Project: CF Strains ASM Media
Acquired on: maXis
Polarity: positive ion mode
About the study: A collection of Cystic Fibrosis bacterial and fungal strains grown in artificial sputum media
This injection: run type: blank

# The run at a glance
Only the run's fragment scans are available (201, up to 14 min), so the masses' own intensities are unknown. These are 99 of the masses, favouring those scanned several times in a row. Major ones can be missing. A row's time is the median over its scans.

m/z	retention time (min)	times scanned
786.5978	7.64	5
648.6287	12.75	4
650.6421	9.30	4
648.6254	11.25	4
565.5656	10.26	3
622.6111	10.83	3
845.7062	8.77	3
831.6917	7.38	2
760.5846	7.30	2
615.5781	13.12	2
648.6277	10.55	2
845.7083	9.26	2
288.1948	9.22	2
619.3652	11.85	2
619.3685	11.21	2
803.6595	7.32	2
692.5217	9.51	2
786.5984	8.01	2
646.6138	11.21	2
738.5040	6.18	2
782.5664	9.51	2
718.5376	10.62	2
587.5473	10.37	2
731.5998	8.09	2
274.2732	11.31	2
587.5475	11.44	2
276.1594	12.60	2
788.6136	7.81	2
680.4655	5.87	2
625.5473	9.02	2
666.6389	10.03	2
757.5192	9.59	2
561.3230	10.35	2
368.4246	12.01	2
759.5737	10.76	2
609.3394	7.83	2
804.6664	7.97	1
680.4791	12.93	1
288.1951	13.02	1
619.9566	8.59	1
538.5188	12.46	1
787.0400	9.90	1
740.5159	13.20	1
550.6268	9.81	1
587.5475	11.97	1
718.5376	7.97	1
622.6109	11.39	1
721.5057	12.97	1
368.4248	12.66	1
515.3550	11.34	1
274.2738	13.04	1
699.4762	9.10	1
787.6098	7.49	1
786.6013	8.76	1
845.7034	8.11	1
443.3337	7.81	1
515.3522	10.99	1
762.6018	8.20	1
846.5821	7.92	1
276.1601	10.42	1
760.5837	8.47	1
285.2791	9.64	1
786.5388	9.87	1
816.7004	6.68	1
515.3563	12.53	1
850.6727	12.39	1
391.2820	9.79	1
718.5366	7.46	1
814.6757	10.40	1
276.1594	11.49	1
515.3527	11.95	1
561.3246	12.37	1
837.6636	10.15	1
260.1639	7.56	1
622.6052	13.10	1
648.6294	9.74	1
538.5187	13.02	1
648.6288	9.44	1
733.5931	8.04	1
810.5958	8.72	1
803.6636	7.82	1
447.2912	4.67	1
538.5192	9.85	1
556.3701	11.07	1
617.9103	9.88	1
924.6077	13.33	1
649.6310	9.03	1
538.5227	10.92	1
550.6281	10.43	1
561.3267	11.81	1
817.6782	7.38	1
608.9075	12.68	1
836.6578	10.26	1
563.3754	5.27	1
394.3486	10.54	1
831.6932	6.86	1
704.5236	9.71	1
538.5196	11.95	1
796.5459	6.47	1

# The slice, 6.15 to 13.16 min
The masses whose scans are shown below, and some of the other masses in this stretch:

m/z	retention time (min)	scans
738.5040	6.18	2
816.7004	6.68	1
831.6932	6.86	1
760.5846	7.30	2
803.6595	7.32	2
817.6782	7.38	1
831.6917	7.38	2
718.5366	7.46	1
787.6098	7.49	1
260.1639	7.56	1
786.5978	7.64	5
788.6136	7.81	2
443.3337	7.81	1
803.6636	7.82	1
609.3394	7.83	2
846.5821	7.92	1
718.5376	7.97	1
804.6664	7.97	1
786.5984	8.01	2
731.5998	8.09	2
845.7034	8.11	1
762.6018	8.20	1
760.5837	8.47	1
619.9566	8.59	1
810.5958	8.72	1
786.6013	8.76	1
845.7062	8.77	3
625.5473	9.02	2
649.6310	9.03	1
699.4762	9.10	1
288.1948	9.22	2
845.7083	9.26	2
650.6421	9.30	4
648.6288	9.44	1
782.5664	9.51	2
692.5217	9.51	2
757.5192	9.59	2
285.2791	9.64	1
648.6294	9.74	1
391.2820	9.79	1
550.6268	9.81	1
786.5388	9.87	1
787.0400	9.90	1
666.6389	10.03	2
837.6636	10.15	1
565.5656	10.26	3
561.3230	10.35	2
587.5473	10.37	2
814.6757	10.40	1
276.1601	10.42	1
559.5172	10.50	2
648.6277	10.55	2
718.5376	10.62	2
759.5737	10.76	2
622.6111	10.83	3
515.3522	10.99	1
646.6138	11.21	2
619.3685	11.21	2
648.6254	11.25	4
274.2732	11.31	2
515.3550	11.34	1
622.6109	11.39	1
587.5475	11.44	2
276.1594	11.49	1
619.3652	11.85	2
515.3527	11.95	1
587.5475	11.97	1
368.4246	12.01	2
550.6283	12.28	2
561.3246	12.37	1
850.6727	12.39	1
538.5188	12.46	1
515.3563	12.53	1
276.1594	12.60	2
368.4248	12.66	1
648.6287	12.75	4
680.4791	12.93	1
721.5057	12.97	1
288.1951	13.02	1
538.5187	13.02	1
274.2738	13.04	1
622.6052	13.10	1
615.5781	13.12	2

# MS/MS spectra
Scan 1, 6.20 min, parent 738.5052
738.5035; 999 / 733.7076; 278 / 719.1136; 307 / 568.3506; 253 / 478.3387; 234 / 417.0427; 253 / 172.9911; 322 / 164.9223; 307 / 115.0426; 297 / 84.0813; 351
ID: Ion formula probably C41H73NO8P+. This scan alone may not settle the call. Much of the strong signal is not assigned to this ion.

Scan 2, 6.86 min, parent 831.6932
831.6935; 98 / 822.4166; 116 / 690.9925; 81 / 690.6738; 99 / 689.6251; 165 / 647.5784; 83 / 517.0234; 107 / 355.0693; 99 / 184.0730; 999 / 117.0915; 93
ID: Ion formula probably C47H96N2O7P+. (p = 0.74).
Fragment ions:
831.6935 precursor
690.6738 C45H88NO3+
184.0730 C5H15NO4P+
117.0915 C6H13O2+

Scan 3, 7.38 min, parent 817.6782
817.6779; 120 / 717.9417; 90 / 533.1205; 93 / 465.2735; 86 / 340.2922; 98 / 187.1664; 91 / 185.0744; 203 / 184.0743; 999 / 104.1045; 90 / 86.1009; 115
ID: Ion C46H94N2O7P+, likely [M+NH4]+ of C46H90NO7P; structure open. (p = 0.74).
Fragment ions:
817.6779 precursor
465.2735 C21H42N2O7P+

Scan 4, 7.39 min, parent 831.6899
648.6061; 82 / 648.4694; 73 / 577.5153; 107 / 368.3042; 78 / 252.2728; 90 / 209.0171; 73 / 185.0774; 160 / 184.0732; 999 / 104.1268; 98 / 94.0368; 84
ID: Ion formula probably C47H96N2O7P+.
Fragment ions:
184.0732 C5H15NO4P+

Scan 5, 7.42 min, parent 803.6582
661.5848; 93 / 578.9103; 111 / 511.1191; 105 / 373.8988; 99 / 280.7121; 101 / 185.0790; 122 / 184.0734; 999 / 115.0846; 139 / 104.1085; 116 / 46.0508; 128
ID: Ion formula probably C45H92N2O7P+.
Fragment ions:
184.0734 C5H15NO4P+

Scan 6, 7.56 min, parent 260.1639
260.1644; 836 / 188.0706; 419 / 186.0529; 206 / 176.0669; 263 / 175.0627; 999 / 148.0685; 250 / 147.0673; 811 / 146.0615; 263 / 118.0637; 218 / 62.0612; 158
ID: Tentatively 2-heptyl-3-hydroxy-4(1H)-Quinolone, CCCCCCCc1nc2ccccc2c(O)c1O or a related isomer (C16H21NO2, [M+H]+). (p = 0.57). Class: Quinolines and derivatives.
Possible structures for C16H21NO2 [M+H]+ (probability):
2-heptyl-3-hydroxy-4(1H)-Quinolone, CCCCCCCc1nc2ccccc2c(O)c1O 0.43
not listed 0.57
Fragment ions:
260.1644 precursor
188.0706 C11H10NO2+ (C5H12 lost)
62.0612 C2H8NO+

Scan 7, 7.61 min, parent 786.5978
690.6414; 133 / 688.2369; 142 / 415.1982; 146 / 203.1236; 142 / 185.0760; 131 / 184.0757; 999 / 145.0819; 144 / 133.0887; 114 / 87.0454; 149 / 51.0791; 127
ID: Ion formula probably C44H85NO8P+. (p = 0.57).
Fragment ions:
690.6414 C44H84NO4+ (HO4P lost)
184.0757 C12H10NO+
87.0454 C4H7O2+

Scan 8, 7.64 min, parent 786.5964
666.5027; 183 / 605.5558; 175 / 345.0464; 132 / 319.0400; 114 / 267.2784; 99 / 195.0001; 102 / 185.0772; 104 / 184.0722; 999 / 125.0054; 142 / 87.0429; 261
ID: Ion formula probably C44H85NO8P+. (p = 0.57).
Fragment ions:
666.5027 C35H73NO8P+
184.0722 C5H15NO4P+
87.0429 C4H7O2+

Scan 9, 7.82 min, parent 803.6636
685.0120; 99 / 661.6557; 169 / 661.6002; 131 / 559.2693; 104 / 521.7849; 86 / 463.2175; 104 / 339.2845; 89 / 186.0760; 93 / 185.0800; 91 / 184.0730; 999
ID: Ion formula probably C45H92N2O7P+.
Fragment ions:
185.0800 C9H13O4+
184.0730 C5H15NO4P+

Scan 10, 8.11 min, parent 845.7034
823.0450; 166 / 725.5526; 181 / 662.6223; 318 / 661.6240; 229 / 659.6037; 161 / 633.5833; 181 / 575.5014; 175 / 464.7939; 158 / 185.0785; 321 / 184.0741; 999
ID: Ion formula probably C48H98N2O7P+. This scan alone may not settle the call.

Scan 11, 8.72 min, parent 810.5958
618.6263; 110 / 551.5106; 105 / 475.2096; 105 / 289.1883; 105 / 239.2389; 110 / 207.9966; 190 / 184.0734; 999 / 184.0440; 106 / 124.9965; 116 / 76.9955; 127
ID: Tentatively the lipid PC 38:4 (C46H84NO8P, [M+H]+). (p = 0.57).
Fragment ions:
239.2389 C16H31O+
184.0734 C5H15NO4P+

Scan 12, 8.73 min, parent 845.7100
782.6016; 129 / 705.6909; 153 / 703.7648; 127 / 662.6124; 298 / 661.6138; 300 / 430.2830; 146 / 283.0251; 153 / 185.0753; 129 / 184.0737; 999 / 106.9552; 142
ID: Tentatively the lipid PC O-40:2 (C48H94NO7P, [M+NH4]+). (p = 0.57).
Fragment ions:
184.0737 C5H15NO4P+

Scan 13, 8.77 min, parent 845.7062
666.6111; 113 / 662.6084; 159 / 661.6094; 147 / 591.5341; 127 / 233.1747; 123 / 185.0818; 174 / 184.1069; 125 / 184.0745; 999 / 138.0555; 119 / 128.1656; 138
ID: Tentatively the lipid PC O-40:2 (C48H94NO7P, [M+NH4]+). This scan alone may not settle the call. (p = 0.68).
Fragment ions:
662.6084 C42H80NO4+
233.1747 C12H25O4+
185.0818 C9H13O4+
138.0555 C7H8NO2+

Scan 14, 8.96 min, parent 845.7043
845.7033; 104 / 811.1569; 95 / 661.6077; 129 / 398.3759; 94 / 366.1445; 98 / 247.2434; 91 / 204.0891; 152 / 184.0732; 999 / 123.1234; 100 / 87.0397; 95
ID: Tentatively the lipid PC O-40:2 (C48H94NO7P, [M+NH4]+). This scan alone may not settle the call. (p = 0.69).
Fragment ions:
845.7033 precursor
247.2434 C18H31+
184.0732 C5H15NO4P+

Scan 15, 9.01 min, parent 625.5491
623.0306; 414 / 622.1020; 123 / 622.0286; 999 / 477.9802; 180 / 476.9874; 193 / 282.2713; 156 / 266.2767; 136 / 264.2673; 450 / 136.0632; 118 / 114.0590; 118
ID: Ion formula probably C37H73N2O5+. This scan alone may not settle the call. Much of the strong signal is not assigned to this ion.

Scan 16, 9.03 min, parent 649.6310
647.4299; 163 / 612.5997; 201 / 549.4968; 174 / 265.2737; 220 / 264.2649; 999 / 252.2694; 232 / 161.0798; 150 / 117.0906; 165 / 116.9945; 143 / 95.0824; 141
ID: Ion formula probably C42H82NO3+. The selected precursor is its M+1 isotope peak.

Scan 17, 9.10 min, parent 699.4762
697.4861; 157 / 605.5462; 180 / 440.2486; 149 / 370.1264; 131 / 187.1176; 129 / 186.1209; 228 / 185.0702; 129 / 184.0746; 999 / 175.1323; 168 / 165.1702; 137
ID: Ion formula probably C37H68N2O8P+.
Fragment ions:
175.1323 C9H19O3+

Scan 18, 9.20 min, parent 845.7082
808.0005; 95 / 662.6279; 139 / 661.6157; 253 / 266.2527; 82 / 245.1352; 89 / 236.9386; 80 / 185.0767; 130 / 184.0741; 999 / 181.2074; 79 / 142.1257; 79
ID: Tentatively the lipid PC O-40:2 (C48H94NO7P, [M+NH4]+). (p = 0.57).
Fragment ions:
662.6279 C46H80NO+
661.6157 C43H81O4+
184.0741 C5H15NO4P+

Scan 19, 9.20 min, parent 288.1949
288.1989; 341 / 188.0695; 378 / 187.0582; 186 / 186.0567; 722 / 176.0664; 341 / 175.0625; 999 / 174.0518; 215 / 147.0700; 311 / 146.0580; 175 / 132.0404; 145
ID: Ion formula C18H26NO2+; adduct and structure open. This scan alone may not settle the call. Much of the strong signal is not assigned to this ion.

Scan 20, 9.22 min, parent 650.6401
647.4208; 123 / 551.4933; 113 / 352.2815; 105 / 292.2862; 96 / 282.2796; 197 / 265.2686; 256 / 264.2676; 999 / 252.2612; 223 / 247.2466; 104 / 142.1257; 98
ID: Ion formula probably C42H84NO3+. This scan alone may not settle the call. (p = 0.72).
Fragment ions:
282.2796 C18H36NO+
264.2676 C18H34N+

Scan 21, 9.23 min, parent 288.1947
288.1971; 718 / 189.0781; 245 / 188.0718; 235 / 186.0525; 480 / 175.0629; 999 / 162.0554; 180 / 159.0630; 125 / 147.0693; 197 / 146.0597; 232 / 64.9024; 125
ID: Ion formula probably C18H26NO2+. (p = 0.81).
Fragment ions:
188.0718 C11H10NO2+
162.0554 C9H8NO2+
146.0597 C9H8NO+

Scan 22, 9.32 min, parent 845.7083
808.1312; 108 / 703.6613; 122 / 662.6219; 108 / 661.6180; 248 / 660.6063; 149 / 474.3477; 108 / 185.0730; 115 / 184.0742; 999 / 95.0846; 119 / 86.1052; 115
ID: Tentatively the lipid PC O-40:2 (C48H94NO7P, [M+NH4]+). (p = 0.68).
Fragment ions:
661.6180 C43H81O4+
660.6063 C39H83NO4P+
95.0846 C7H11+

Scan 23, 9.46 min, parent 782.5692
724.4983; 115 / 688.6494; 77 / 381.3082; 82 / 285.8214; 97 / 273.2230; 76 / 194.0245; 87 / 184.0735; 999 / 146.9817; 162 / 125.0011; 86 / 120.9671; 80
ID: Ion C44H81NO8P+, likely [M+H]+ of C44H80NO8P; structure open. (p = 0.90).
Fragment ions:
273.2230 C19H29O+
184.0735 C5H15NO4P+
125.0011 C2H6O4P+

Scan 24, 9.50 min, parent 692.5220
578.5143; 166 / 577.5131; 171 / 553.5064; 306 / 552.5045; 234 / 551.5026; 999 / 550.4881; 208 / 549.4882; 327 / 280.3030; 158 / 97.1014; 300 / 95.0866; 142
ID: Ion formula probably C37H75NO8P+.

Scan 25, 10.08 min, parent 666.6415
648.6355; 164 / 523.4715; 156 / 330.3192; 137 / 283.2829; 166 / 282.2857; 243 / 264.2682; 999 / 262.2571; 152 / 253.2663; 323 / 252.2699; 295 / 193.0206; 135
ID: Probably Cer 42:1;O3, C42H83NO4, as [M+H]+. Much of the strong signal is not assigned to this ion.

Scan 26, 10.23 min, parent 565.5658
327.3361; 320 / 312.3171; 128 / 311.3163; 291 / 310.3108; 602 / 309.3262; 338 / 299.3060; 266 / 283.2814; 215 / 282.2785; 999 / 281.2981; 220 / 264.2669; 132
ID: Ion formula probably C36H73N2O2+. (p = 0.57).
Possible structures for C36H72N2O2 [M+H]+ (probability):
N-[2-(hexadecanoylamino)ethyl]octadecanamide, CCCCCCCCCCCCCCCCCC(=O)NCCNC(=O)CCCCCCCCCCCCCCC 0.29
N-[4-(hexadecanoylamino)butyl]hexadecanamide, CCCCCCCCCCCCCCCC(=O)NCCCCNC(=O)CCCCCCCCCCCCCCC 0.05
not listed 0.66
Fragment ions:
327.3361 C20H43N2O+
310.3108 C20H40NO+
309.3262 C20H41N2+
299.3060 C18H39N2O+
282.2785 C18H36NO+
264.2669 C18H34N+

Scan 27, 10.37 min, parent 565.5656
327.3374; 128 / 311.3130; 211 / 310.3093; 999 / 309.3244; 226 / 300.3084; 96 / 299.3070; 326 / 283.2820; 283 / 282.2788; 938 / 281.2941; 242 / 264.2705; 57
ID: [M+H]+ of C36H72N2O2; probably N-[2-(hexadecanoylamino)ethyl]octadecanamide, CCCCCCCCCCCCCCCCCC(=O)NCCNC(=O)CCCCCCCCCCCCCCC or a near isomer. (p = 0.72).
Fragment ions:
327.3374 C20H43N2O+
310.3093 C20H40NO+
309.3244 C20H41N2+
299.3070 C18H39N2O+
282.2788 C18H36NO+
281.2941 C18H37N2+
264.2705 C18H34N+

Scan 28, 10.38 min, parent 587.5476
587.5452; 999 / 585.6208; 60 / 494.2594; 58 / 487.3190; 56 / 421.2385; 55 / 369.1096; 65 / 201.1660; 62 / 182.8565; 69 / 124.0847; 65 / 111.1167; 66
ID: Ion formula C36H72N2NaO2+; adduct and structure open. This ion alone may not settle the call.

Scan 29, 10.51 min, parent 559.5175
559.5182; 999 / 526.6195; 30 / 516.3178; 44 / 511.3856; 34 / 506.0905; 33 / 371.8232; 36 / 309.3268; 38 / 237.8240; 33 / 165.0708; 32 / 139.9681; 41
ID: Ion formula probably C34H68N2NaO2+. This ion alone may not settle the call.

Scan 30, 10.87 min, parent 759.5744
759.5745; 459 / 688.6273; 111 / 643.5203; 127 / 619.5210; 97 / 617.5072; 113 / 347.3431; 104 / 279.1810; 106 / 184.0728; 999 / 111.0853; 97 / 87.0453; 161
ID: Probably PC 34:2, C42H80NO8P, as [M+H]+. The selected precursor is its M+1 isotope peak. (p = 0.71)

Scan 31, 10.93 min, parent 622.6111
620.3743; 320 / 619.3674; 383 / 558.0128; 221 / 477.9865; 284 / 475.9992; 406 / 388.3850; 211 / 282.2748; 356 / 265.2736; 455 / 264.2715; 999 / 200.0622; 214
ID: Ion formula probably C40H80NO3+. Much of the strong signal is not assigned to this ion.

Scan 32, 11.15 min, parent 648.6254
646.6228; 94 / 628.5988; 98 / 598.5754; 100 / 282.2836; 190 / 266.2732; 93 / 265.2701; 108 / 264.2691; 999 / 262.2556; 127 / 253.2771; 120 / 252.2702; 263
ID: Ion formula probably C42H82NO3+. (p = 0.74).
Fragment ions:
264.2691 C18H34N+
252.2702 C17H34N+

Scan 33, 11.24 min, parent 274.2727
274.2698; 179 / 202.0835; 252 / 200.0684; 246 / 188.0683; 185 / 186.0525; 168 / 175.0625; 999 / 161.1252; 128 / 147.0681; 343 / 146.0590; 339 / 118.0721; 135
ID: Ion formula probably C16H36NO2+. This scan alone may not settle the call. Much of the strong signal is not assigned to this ion.

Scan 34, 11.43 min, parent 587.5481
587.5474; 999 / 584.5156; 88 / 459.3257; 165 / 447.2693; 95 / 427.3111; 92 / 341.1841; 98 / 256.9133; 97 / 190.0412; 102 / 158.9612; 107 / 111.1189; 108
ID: Ion formula probably C36H72N2NaO2+. This ion alone may not settle the call.

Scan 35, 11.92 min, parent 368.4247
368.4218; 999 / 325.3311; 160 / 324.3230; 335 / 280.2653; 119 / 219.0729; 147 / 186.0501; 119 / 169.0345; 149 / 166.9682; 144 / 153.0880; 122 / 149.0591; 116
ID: Ion formula probably C25H54N+. This scan alone may not settle the call. Much of the strong signal is not assigned to this ion.

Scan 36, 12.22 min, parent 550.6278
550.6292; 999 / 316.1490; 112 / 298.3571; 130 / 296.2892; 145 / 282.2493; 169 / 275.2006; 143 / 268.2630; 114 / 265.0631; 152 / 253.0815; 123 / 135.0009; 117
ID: Ion formula probably C38H80N+. This scan alone may not settle the call. Much of the strong signal is not assigned to this ion.

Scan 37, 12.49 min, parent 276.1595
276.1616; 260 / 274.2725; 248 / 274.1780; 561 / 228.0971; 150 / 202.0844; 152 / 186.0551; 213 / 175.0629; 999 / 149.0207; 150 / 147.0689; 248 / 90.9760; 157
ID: Ion C16H22NO3+, likely [M+H]+ of C16H21NO3; structure open. Much of the strong signal is not assigned to this ion.

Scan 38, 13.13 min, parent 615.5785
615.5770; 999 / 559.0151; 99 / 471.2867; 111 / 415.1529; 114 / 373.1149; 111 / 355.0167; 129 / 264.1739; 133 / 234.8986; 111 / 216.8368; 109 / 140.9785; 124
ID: Ion formula probably C38H76N2NaO2+. This ion alone may not settle the call.

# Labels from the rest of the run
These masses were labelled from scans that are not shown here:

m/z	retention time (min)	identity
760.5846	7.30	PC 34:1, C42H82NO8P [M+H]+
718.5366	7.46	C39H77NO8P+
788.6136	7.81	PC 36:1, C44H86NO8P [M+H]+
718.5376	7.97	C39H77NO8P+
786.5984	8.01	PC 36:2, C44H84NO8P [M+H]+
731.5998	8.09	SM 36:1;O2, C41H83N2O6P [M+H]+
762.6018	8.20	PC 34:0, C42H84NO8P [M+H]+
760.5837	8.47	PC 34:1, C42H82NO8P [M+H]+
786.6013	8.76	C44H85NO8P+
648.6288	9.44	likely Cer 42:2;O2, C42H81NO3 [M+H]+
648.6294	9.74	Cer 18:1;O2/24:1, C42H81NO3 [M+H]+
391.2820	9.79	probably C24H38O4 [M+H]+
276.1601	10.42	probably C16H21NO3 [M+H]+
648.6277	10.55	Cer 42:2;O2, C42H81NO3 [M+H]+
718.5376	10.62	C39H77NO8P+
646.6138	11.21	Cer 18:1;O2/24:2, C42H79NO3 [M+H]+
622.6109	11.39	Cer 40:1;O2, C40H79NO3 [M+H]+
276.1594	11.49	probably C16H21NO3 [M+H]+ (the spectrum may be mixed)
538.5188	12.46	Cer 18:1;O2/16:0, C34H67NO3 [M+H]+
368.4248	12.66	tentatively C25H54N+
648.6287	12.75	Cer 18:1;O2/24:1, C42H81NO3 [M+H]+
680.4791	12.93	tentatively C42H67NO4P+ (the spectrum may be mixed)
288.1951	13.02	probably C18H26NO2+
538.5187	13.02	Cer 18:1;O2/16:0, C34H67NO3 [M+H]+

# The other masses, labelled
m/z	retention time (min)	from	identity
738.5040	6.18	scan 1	tentatively C41H73NO8P+ (the spectrum may be mixed)
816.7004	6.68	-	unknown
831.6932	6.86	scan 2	tentatively C47H96N2O7P+
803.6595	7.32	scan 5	tentatively C45H92N2O7P+
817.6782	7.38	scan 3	probably C46H90NO7P [M+NH4]+
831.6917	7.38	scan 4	tentatively C47H96N2O7P+
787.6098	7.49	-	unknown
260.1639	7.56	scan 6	tentatively 2-heptyl-3-hydroxy-4(1H)-Quinolone or an isomer, C16H21NO2 [M+H]+
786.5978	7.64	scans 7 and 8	tentatively C44H85NO8P+
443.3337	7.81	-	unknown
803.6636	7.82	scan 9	tentatively C45H92N2O7P+
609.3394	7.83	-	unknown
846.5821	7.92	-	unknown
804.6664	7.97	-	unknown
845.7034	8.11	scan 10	tentatively C48H98N2O7P+
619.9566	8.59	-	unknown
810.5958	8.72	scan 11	tentatively PC 38:4, C46H84NO8P [M+H]+
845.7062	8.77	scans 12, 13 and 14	tentatively PC O-40:2, C48H94NO7P [M+NH4]+
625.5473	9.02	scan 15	tentatively C37H73N2O5+ (the spectrum may be mixed)
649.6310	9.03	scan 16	perhaps an isotope peak of C42H82NO3+
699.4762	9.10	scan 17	tentatively C37H68N2O8P+
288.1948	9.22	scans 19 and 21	probably C18H26NO2+ (the spectrum may be mixed)
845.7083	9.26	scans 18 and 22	tentatively PC O-40:2, C48H94NO7P [M+NH4]+
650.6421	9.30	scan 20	tentatively C42H84NO3+
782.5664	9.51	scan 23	probably C44H80NO8P [M+H]+
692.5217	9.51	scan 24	tentatively C37H75NO8P+
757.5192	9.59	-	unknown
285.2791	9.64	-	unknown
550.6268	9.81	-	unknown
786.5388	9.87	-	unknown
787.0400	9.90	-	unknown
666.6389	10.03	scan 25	likely Cer 42:1;O3, C42H83NO4 [M+H]+ (the spectrum may be mixed)
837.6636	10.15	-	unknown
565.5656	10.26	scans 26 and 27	likely N-[2-(hexadecanoylamino)ethyl]octadecanamide or an isomer, C36H72N2O2 [M+H]+, usually a lab contaminant
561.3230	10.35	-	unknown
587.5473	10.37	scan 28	probably C36H72N2NaO2+
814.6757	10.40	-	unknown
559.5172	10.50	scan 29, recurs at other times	tentatively C34H68N2NaO2+ (perhaps background, or a peak's tail)
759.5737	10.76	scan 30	perhaps an isotope peak of C42H81NO8P+
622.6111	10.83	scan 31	tentatively C40H80NO3+ (the spectrum may be mixed)
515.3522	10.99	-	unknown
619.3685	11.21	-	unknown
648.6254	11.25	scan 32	tentatively C42H82NO3+
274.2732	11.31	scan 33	tentatively C16H36NO2+ (the spectrum may be mixed)
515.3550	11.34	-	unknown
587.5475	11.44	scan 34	tentatively C36H72N2NaO2+
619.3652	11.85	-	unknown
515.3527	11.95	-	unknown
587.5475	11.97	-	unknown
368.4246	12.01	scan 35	tentatively C25H54N+ (the spectrum may be mixed)
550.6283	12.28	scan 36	tentatively C38H80N+ (the spectrum may be mixed)
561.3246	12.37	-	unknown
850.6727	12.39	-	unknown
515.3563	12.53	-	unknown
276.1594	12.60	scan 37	probably C16H21NO3 [M+H]+ (the spectrum may be mixed)
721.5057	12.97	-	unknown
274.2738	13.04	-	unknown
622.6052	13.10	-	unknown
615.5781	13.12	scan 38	tentatively C38H76N2NaO2+